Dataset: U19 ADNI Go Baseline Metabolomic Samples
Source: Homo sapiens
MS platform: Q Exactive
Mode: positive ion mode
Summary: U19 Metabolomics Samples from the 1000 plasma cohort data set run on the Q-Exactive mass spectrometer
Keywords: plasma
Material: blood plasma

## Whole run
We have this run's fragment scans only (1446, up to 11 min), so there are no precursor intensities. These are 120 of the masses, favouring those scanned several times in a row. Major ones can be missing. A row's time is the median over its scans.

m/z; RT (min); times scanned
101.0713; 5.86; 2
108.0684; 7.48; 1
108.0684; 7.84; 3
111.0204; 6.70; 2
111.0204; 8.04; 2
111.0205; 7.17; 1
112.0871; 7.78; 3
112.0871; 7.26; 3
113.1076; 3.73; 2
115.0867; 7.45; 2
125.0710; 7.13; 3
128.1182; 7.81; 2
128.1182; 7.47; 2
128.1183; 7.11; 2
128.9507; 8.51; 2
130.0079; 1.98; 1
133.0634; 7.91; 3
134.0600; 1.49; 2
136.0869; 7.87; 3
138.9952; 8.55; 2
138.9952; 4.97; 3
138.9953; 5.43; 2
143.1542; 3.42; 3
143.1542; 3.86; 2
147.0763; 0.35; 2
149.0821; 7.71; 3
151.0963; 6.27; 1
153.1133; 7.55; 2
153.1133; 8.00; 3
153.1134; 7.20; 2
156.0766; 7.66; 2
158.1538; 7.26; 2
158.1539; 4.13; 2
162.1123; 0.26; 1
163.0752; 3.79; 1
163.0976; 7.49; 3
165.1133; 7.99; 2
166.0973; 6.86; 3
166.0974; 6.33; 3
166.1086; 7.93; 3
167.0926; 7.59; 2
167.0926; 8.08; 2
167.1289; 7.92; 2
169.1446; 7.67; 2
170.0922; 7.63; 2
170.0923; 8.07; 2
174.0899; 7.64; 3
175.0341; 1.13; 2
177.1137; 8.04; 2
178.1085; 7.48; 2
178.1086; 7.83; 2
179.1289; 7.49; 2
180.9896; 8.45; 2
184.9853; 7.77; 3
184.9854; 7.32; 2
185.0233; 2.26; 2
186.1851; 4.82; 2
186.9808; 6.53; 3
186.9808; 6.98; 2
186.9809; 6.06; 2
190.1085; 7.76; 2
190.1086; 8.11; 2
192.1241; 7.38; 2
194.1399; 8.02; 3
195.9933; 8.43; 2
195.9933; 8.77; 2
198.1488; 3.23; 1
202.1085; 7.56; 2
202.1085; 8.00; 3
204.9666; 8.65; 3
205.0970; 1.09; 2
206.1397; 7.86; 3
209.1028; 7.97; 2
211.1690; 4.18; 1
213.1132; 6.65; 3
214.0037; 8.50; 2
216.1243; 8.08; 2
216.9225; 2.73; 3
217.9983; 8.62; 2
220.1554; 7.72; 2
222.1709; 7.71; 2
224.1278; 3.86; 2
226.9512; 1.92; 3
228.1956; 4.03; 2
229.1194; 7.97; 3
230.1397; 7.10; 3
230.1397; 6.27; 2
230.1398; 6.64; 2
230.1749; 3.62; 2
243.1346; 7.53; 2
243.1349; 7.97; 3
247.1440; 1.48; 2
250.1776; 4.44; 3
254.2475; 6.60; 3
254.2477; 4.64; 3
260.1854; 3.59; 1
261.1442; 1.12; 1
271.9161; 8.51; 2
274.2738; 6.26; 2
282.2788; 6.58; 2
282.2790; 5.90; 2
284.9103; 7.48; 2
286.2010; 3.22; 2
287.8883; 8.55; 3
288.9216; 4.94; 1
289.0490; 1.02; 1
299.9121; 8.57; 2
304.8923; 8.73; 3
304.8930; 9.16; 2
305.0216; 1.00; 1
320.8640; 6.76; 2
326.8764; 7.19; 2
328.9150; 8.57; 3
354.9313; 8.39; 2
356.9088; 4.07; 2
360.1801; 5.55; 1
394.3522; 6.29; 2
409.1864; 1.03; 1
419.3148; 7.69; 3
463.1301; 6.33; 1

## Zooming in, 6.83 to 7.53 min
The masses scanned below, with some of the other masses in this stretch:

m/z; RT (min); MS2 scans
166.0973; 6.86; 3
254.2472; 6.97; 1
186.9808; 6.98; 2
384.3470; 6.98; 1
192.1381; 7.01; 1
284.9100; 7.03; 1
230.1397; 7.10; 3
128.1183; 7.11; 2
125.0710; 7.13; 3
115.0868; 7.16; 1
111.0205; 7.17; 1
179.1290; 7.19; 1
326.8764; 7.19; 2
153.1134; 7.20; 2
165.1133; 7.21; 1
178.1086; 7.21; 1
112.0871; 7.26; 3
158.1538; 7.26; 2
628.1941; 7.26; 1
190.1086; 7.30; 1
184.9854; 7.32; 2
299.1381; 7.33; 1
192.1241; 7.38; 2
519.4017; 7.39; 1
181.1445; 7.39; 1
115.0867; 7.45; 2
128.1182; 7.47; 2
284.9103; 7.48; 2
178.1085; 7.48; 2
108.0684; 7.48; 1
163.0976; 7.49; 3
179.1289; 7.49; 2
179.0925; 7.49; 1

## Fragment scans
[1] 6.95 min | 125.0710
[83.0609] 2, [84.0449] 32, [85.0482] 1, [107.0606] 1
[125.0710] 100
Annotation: Ion formula C6H9N2O+; adduct and structure open. Confidence 1.00.
Fragment ions: 83.0609 = C4H7N2+ loss of C2H2O | 84.0449 = C4H6NO+ loss of C2H3N | 107.0606 = C6H7N2+ loss of H2O | 125.0710 = precursor

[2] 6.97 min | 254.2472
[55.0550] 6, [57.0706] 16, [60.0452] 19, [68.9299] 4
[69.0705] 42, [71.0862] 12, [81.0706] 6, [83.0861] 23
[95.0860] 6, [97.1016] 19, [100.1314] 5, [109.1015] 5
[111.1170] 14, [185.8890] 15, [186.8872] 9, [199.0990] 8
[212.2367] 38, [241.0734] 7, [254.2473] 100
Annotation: Ion formula C16H32NO+; adduct and structure open. Confidence 1.00.
Fragment ions: 55.0550 = C4H7+ | 57.0706 = C4H9+ | 60.0452 = C2H6NO+ | 69.0705 = C5H9+ | 71.0862 = C5H11+ | 81.0706 = C6H9+ | 83.0861 = C6H11+ | 95.0860 = C7H11+ | 97.1016 = C7H13+ | 109.1015 = C8H13+ | 111.1170 = C8H15+ | 212.2367 = C14H30N+ loss of C2H2O | 254.2473 = precursor
Possible structures (probability): N-[(Z)-tetradec-9-enyl]acetamide, CCCCC=CCCCCCCCCNC(C)=O as [M+H]+ 0.12 | N-(3-hydroxytetradecan-2-yl)acetamide, CCCCCCCCCCCC(O)C(C)NC(C)=O as [M+H-H2O]+ 0.07 | none of these 0.81

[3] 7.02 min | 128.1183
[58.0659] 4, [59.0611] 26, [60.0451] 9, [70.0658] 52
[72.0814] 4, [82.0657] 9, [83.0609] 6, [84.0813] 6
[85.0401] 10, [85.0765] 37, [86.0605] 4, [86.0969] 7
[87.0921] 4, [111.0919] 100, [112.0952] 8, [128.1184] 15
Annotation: Ion formula C6H14N3+; adduct and structure open. Confidence 1.00.
Fragment ions: 58.0659 = C3H8N+ loss of C3H6N2 | 59.0611 = C2H7N2+ loss of C4H7N | 70.0658 = C4H8N+ loss of C2H6N2 | 82.0657 = C5H8N+ loss of CH6N2 | 83.0609 = C4H7N2+ loss of C2H7N | 84.0813 = C5H10N+ loss of CH4N2 | 85.0765 = C4H9N2+ loss of C2H5N | 86.0969 = C5H12N+ loss of CH2N2 | 87.0921 = C4H11N2+ loss of C2H3N | 111.0919 = C6H11N2+ loss of NH3 | 128.1184 = precursor
Possible structures for C6H13N3 [M+H]+ (probability): 2-(2-methyl-4,5-dihydroimidazol-1-yl)ethanamine, CC1=NCCN1CCN 0.10 | none of these 0.90

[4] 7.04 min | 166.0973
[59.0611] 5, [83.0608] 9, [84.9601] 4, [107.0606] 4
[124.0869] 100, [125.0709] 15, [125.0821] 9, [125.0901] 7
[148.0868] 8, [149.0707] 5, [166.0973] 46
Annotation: Likely formula C8H11N3O ([M+H]+, ion C8H12N3O+). Confidence 0.89.
Fragment ions: 59.0611 = C2H7N2+ | 83.0608 = C4H7N2+ loss of C4H5NO | 124.0869 = C6H10N3+ loss of C2H2O | 125.0709 = C6H9N2O+ loss of C2H3N | 148.0868 = C8H10N3+ loss of H2O | 149.0707 = C8H9N2O+ loss of NH3 | 166.0973 = precursor
Possible structures for C8H11N3O [M+H]+ (probability): N-(2,5-dimethylpyrimidin-4-yl)acetamide, CC(=O)Nc1nc(C)ncc1C (in silico) 0.09 | CC(=O)Nc1cnc(C)nc1C (in silico) 0.04 | CC(=O)Nc1nc(C)cnc1C (in silico) 0.04 | none of these 0.83

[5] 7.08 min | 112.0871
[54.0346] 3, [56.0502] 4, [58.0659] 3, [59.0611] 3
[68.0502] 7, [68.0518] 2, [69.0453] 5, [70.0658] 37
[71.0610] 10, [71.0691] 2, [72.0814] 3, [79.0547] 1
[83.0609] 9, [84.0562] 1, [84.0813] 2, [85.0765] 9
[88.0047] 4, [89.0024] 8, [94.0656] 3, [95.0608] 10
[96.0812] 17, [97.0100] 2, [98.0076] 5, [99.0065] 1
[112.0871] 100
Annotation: Likely formula C5H9N3 ([M+H]+, ion C5H10N3+). Confidence 0.93.
Fragment ions: 54.0346 = C3H4N+ loss of C2H6N2 | 56.0502 = C3H6N+ loss of C2H4N2 | 58.0659 = C3H8N+ loss of C2H2N2 | 59.0611 = C2H7N2+ loss of C3H3N | 68.0502 = C4H6N+ loss of CH4N2 | 69.0453 = C3H5N2+ loss of C2H5N | 70.0658 = C4H8N+ loss of CH2N2 | 71.0610 = C3H7N2+ loss of C2H3N | 72.0814 = C4H10N+ loss of CN2 | 83.0609 = C4H7N2+ loss of CH3N | 85.0765 = C4H9N2+ loss of HCN | 95.0608 = C5H7N2+ loss of NH3 | 112.0871 = precursor

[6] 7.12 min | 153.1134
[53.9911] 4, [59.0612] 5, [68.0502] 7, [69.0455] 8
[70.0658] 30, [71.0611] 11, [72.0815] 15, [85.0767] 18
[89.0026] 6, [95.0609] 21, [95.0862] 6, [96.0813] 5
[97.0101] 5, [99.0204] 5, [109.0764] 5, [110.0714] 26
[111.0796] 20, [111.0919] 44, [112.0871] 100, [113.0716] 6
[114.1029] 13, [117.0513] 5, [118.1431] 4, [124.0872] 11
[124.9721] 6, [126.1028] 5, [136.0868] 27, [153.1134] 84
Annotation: Ion formula C7H13N4+; adduct and structure open. Confidence 1.00.
Fragment ions: 59.0612 = C2H7N2+ loss of C5H6N2 | 68.0502 = C4H6N+ loss of C3H7N3 | 69.0455 = C3H5N2+ loss of C4H8N2 | 70.0658 = C4H8N+ loss of C3H5N3 | 71.0611 = C3H7N2+ loss of C4H6N2 | 72.0815 = C4H10N+ loss of C3H3N3 | 85.0767 = C4H9N2+ loss of C3H4N2 | 95.0609 = C5H7N2+ loss of C2H6N2 | 96.0813 = C6H10N+ loss of CH3N3 | 109.0764 = C6H9N2+ loss of CH4N2 | 110.0714 = C5H8N3+ loss of C2H5N | 111.0919 = C6H11N2+ loss of CH2N2 | 112.0871 = C5H10N3+ loss of C2H3N | 114.1029 = C5H12N3+ loss of C2HN | 124.0872 = C6H10N3+ loss of CH3N | 126.1028 = C6H12N3+ loss of HCN | 136.0868 = C7H10N3+ loss of NH3 | 153.1134 = precursor

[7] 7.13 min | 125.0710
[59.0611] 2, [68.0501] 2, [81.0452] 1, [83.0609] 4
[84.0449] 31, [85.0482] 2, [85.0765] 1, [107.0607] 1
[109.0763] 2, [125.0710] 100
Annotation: Ion formula C6H9N2O+; adduct and structure open. Confidence 1.00.
Fragment ions: 59.0611 = C2H7N2+ loss of C4H2O | 68.0501 = C4H6N+ loss of C2H3NO | 83.0609 = C4H7N2+ loss of C2H2O | 84.0449 = C4H6NO+ loss of C2H3N | 107.0607 = C6H7N2+ loss of H2O | 125.0710 = precursor

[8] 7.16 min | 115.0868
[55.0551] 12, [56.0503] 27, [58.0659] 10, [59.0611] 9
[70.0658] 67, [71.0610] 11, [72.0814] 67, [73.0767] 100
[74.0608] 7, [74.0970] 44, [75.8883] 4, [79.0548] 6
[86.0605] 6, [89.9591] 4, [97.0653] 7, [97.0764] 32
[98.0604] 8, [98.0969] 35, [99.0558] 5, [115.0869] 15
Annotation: Likely formula C5H10N2O ([M+H]+, ion C5H11N2O+). Confidence 0.94.
Fragment ions: 55.0551 = C4H7+ loss of CH4N2O | 56.0503 = C3H6N+ loss of C2H5NO | 58.0659 = C3H8N+ loss of C2H3NO | 59.0611 = C2H7N2+ loss of C3H4O | 70.0658 = C4H8N+ loss of CH3NO | 71.0610 = C3H7N2+ loss of C2H4O | 72.0814 = C4H10N+ loss of HNCO | 73.0767 = C3H9N2+ loss of C2H2O | 74.0608 = C3H8NO+ loss of C2H3N | 86.0605 = C4H8NO+ loss of CH3N | 97.0764 = C5H9N2+ loss of H2O | 98.0604 = C5H8NO+ loss of NH3 | 99.0558 = C4H7N2O+ loss of CH4 | 115.0869 = precursor

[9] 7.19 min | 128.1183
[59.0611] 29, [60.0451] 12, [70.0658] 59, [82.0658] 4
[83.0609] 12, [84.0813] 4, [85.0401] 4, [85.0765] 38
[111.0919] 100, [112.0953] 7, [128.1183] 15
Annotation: Ion formula C6H14N3+; adduct and structure open. Confidence 1.00.
Fragment ions: 59.0611 = C2H7N2+ loss of C4H7N | 70.0658 = C4H8N+ loss of C2H6N2 | 83.0609 = C4H7N2+ loss of C2H7N | 85.0765 = C4H9N2+ loss of C2H5N | 111.0919 = C6H11N2+ loss of NH3 | 128.1183 = precursor
Possible structures for C6H13N3 [M+H]+ (probability): 2-(2-methyl-4,5-dihydroimidazol-1-yl)ethanamine, CC1=NCCN1CCN 0.10 | none of these 0.90

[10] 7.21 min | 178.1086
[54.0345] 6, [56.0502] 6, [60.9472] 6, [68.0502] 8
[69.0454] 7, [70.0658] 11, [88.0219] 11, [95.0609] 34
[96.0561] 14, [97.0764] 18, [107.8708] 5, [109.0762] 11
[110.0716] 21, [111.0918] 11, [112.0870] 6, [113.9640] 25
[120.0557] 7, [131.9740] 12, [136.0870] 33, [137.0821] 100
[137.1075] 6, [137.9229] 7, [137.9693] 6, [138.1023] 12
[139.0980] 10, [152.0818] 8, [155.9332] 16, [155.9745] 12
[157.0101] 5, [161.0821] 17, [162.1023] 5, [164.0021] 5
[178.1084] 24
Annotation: Ion formula C8H12N5+; adduct and structure open. Confidence 1.00.
Fragment ions: 54.0345 = C3H4N+ | 56.0502 = C3H6N+ | 68.0502 = C4H6N+ | 69.0454 = C3H5N2+ | 70.0658 = C4H8N+ | 95.0609 = C5H7N2+ loss of C3H5N3 | 96.0561 = C4H6N3+ loss of C4H6N2 | 97.0764 = C5H9N2+ loss of C3H3N3 | 109.0762 = C6H9N2+ loss of C2H3N3 | 110.0716 = C5H8N3+ loss of C3H4N2 | 111.0918 = C6H11N2+ loss of C2HN3 | 112.0870 = C5H10N3+ loss of C3H2N2 | 120.0557 = C6H6N3+ loss of C2H6N2 | 136.0870 = C7H10N3+ loss of CH2N2 | 137.0821 = C6H9N4+ loss of C2H3N | 138.1023 = C7H12N3+ loss of CN2 | 139.0980 = C6H11N4+ loss of C2HN | 161.0821 = C8H9N4+ loss of NH3 | 178.1084 = precursor

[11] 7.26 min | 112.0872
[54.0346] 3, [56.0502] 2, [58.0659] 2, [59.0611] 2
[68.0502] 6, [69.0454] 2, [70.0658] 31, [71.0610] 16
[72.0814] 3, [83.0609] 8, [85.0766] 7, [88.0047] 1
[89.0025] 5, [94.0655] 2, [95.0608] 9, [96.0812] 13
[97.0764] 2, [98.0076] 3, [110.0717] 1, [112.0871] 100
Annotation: Ion formula C5H10N3+; adduct and structure open. Confidence 1.00.
Fragment ions: 54.0346 = C3H4N+ loss of C2H6N2 | 56.0502 = C3H6N+ loss of C2H4N2 | 58.0659 = C3H8N+ loss of C2H2N2 | 59.0611 = C2H7N2+ loss of C3H3N | 68.0502 = C4H6N+ loss of CH4N2 | 69.0454 = C3H5N2+ loss of C2H5N | 70.0658 = C4H8N+ loss of CH2N2 | 71.0610 = C3H7N2+ loss of C2H3N | 72.0814 = C4H10N+ loss of CN2 | 83.0609 = C4H7N2+ loss of CH3N | 85.0766 = C4H9N2+ loss of HCN | 95.0608 = C5H7N2+ loss of NH3 | 112.0871 = precursor

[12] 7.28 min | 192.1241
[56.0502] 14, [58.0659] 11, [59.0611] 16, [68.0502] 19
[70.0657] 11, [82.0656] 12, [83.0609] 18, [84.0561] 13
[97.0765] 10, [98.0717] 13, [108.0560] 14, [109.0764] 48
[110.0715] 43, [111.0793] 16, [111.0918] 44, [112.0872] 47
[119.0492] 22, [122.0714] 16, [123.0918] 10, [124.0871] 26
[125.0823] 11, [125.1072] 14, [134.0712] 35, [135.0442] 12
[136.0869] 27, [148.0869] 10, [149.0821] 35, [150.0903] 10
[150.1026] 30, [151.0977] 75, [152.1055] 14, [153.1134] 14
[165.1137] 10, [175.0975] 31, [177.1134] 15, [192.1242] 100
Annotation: Tentative composition C9H14N5+. Confidence 0.88.
Fragment ions: 56.0502 = C3H6N+ | 58.0659 = C3H8N+ | 59.0611 = C2H7N2+ | 68.0502 = C4H6N+ | 70.0657 = C4H8N+ | 82.0656 = C5H8N+ | 83.0609 = C4H7N2+ | 84.0561 = C3H6N3+ | 97.0765 = C5H9N2+ loss of C4H5N3 | 98.0717 = C4H8N3+ loss of C5H6N2 | 108.0560 = C5H6N3+ loss of C4H8N2 | 109.0764 = C6H9N2+ loss of C3H5N3 | 110.0715 = C5H8N3+ loss of C4H6N2 | 111.0918 = C6H11N2+ loss of C3H3N3 | 112.0872 = C5H10N3+ loss of C4H4N2 | 122.0714 = C6H8N3+ loss of C3H6N2 | 123.0918 = C7H11N2+ loss of C2H3N3 | 124.0871 = C6H10N3+ loss of C3H4N2 | 125.0823 = C5H9N4+ loss of C4H5N | 125.1072 = C7H13N2+ loss of C2HN3 | 134.0712 = C7H8N3+ loss of C2H6N2 | 136.0869 = C7H10N3+ loss of C2H4N2 | 148.0869 = C8H10N3+ loss of CH4N2 | 149.0821 = C7H9N4+ loss of C2H5N | 150.0903 = C7H10N4+• | 150.1026 = C8H12N3+ loss of CH2N2 | 151.0977 = C7H11N4+ loss of C2H3N | 152.1055 = C7H12N4+• | 153.1134 = C7H13N4+ loss of C2HN | 165.1137 = C8H13N4+ loss of HCN | 175.0975 = C9H11N4+ loss of NH3 | 192.1242 = precursor

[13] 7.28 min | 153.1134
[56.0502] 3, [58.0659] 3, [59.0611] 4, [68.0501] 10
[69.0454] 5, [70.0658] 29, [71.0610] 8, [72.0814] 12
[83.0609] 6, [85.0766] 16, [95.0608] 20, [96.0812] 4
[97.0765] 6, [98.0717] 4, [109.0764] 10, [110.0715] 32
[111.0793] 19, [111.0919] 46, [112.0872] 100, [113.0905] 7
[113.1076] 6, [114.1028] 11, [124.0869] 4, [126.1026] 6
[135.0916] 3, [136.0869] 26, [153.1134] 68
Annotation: Ion formula C7H13N4+; adduct and structure open. Confidence 1.00.
Fragment ions: 68.0501 = C4H6N+ loss of C3H7N3 | 69.0454 = C3H5N2+ loss of C4H8N2 | 70.0658 = C4H8N+ loss of C3H5N3 | 71.0610 = C3H7N2+ loss of C4H6N2 | 72.0814 = C4H10N+ loss of C3H3N3 | 83.0609 = C4H7N2+ loss of C3H6N2 | 85.0766 = C4H9N2+ loss of C3H4N2 | 95.0608 = C5H7N2+ loss of C2H6N2 | 96.0812 = C6H10N+ loss of CH3N3 | 97.0765 = C5H9N2+ loss of C2H4N2 | 109.0764 = C6H9N2+ loss of CH4N2 | 110.0715 = C5H8N3+ loss of C2H5N | 111.0919 = C6H11N2+ loss of CH2N2 | 112.0872 = C5H10N3+ loss of C2H3N | 113.1076 = C6H13N2+ loss of CN2 | 114.1028 = C5H12N3+ loss of C2HN | 126.1026 = C6H12N3+ loss of HCN | 136.0869 = C7H10N3+ loss of NH3 | 153.1134 = precursor

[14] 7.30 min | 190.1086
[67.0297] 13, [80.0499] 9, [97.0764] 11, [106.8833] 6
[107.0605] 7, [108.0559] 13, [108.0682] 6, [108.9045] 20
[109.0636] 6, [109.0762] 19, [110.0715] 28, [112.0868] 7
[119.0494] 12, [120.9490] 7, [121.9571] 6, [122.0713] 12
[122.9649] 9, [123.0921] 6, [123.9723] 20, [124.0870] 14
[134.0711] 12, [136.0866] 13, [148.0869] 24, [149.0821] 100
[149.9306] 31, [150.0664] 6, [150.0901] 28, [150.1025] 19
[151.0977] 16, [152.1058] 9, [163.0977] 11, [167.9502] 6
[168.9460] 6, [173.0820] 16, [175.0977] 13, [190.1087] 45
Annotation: Ion formula C9H12N5+; adduct and structure open. Confidence 0.96.
Fragment ions: 67.0297 = C3H3N2+ | 80.0499 = C5H6N+ | 97.0764 = C5H9N2+ loss of C4H3N3 | 107.0605 = C6H7N2+ loss of C3H5N3 | 108.0559 = C5H6N3+ loss of C4H6N2 | 109.0762 = C6H9N2+ loss of C3H3N3 | 110.0715 = C5H8N3+ loss of C4H4N2 | 112.0868 = C5H10N3+ loss of C4H2N2 | 122.0713 = C6H8N3+ loss of C3H4N2 | 123.0921 = C7H11N2+ loss of C2HN3 | 124.0870 = C6H10N3+ loss of C3H2N2 | 134.0711 = C7H8N3+ loss of C2H4N2 | 136.0866 = C7H10N3+ loss of C2H2N2 | 148.0869 = C8H10N3+ loss of CH2N2 | 149.0821 = C7H9N4+ loss of C2H3N | 150.0901 = C7H10N4+• | 150.1025 = C8H12N3+ loss of CN2 | 151.0977 = C7H11N4+ loss of C2HN | 163.0977 = C8H11N4+ loss of HCN | 173.0820 = C9H9N4+ loss of NH3 | 190.1087 = precursor

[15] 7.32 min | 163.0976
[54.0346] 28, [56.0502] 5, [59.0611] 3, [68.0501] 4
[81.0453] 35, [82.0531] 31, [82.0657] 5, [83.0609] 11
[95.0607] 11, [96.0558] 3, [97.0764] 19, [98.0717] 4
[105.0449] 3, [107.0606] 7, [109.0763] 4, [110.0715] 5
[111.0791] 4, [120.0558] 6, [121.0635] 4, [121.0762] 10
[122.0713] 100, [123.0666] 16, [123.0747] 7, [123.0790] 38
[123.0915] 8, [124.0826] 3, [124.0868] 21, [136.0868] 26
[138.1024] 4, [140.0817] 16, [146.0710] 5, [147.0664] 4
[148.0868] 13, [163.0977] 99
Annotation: Ion formula C8H11N4+; adduct and structure open. Confidence 1.00.
Fragment ions: 54.0346 = C3H4N+ | 56.0502 = C3H6N+ | 68.0501 = C4H6N+ loss of C4H5N3 | 81.0453 = C4H5N2+ loss of C4H6N2 | 82.0657 = C5H8N+ loss of C3H3N3 | 83.0609 = C4H7N2+ loss of C4H4N2 | 95.0607 = C5H7N2+ loss of C3H4N2 | 97.0764 = C5H9N2+ loss of C3H2N2 | 98.0717 = C4H8N3+ loss of C4H3N | 107.0606 = C6H7N2+ loss of C2H4N2 | 109.0763 = C6H9N2+ loss of C2H2N2 | 110.0715 = C5H8N3+ loss of C3H3N | 120.0558 = C6H6N3+ loss of C2H5N | 121.0762 = C7H9N2+ loss of CH2N2 | 122.0713 = C6H8N3+ loss of C2H3N | 123.0666 = C5H7N4+ loss of C3H4 | 123.0790 = C6H9N3+• | 123.0915 = C7H11N2+ loss of CN2 | 124.0868 = C6H10N3+ loss of C2HN | 136.0868 = C7H10N3+ loss of HCN | 146.0710 = C8H8N3+ loss of NH3 | 163.0977 = precursor

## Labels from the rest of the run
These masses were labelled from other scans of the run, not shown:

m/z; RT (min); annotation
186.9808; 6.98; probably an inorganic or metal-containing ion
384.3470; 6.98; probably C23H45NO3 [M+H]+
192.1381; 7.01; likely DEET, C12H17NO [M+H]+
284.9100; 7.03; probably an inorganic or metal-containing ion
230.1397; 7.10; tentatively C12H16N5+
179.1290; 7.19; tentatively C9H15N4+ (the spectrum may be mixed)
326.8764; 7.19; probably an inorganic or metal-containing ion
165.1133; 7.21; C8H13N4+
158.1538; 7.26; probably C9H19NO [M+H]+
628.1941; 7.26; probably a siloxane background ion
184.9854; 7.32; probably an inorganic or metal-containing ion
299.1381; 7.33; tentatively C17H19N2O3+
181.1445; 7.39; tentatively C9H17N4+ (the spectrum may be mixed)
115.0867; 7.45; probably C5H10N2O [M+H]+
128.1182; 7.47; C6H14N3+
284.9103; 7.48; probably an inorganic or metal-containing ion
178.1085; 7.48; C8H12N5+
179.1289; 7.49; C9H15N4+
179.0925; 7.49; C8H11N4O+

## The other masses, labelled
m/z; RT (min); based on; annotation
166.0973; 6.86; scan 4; probably C8H11N3O [M+H]+
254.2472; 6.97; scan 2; C16H32NO+
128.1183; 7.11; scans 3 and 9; C6H14N3+
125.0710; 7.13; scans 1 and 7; C6H9N2O+
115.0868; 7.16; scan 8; probably C5H10N2O [M+H]+
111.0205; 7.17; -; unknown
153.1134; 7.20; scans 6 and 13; C7H13N4+
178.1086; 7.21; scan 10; C8H12N5+
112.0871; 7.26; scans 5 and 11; probably C5H9N3 [M+H]+
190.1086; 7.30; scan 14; C9H12N5+
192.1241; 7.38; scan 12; tentatively C9H14N5+
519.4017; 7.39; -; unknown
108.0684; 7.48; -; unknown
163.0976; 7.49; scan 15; C8H11N4+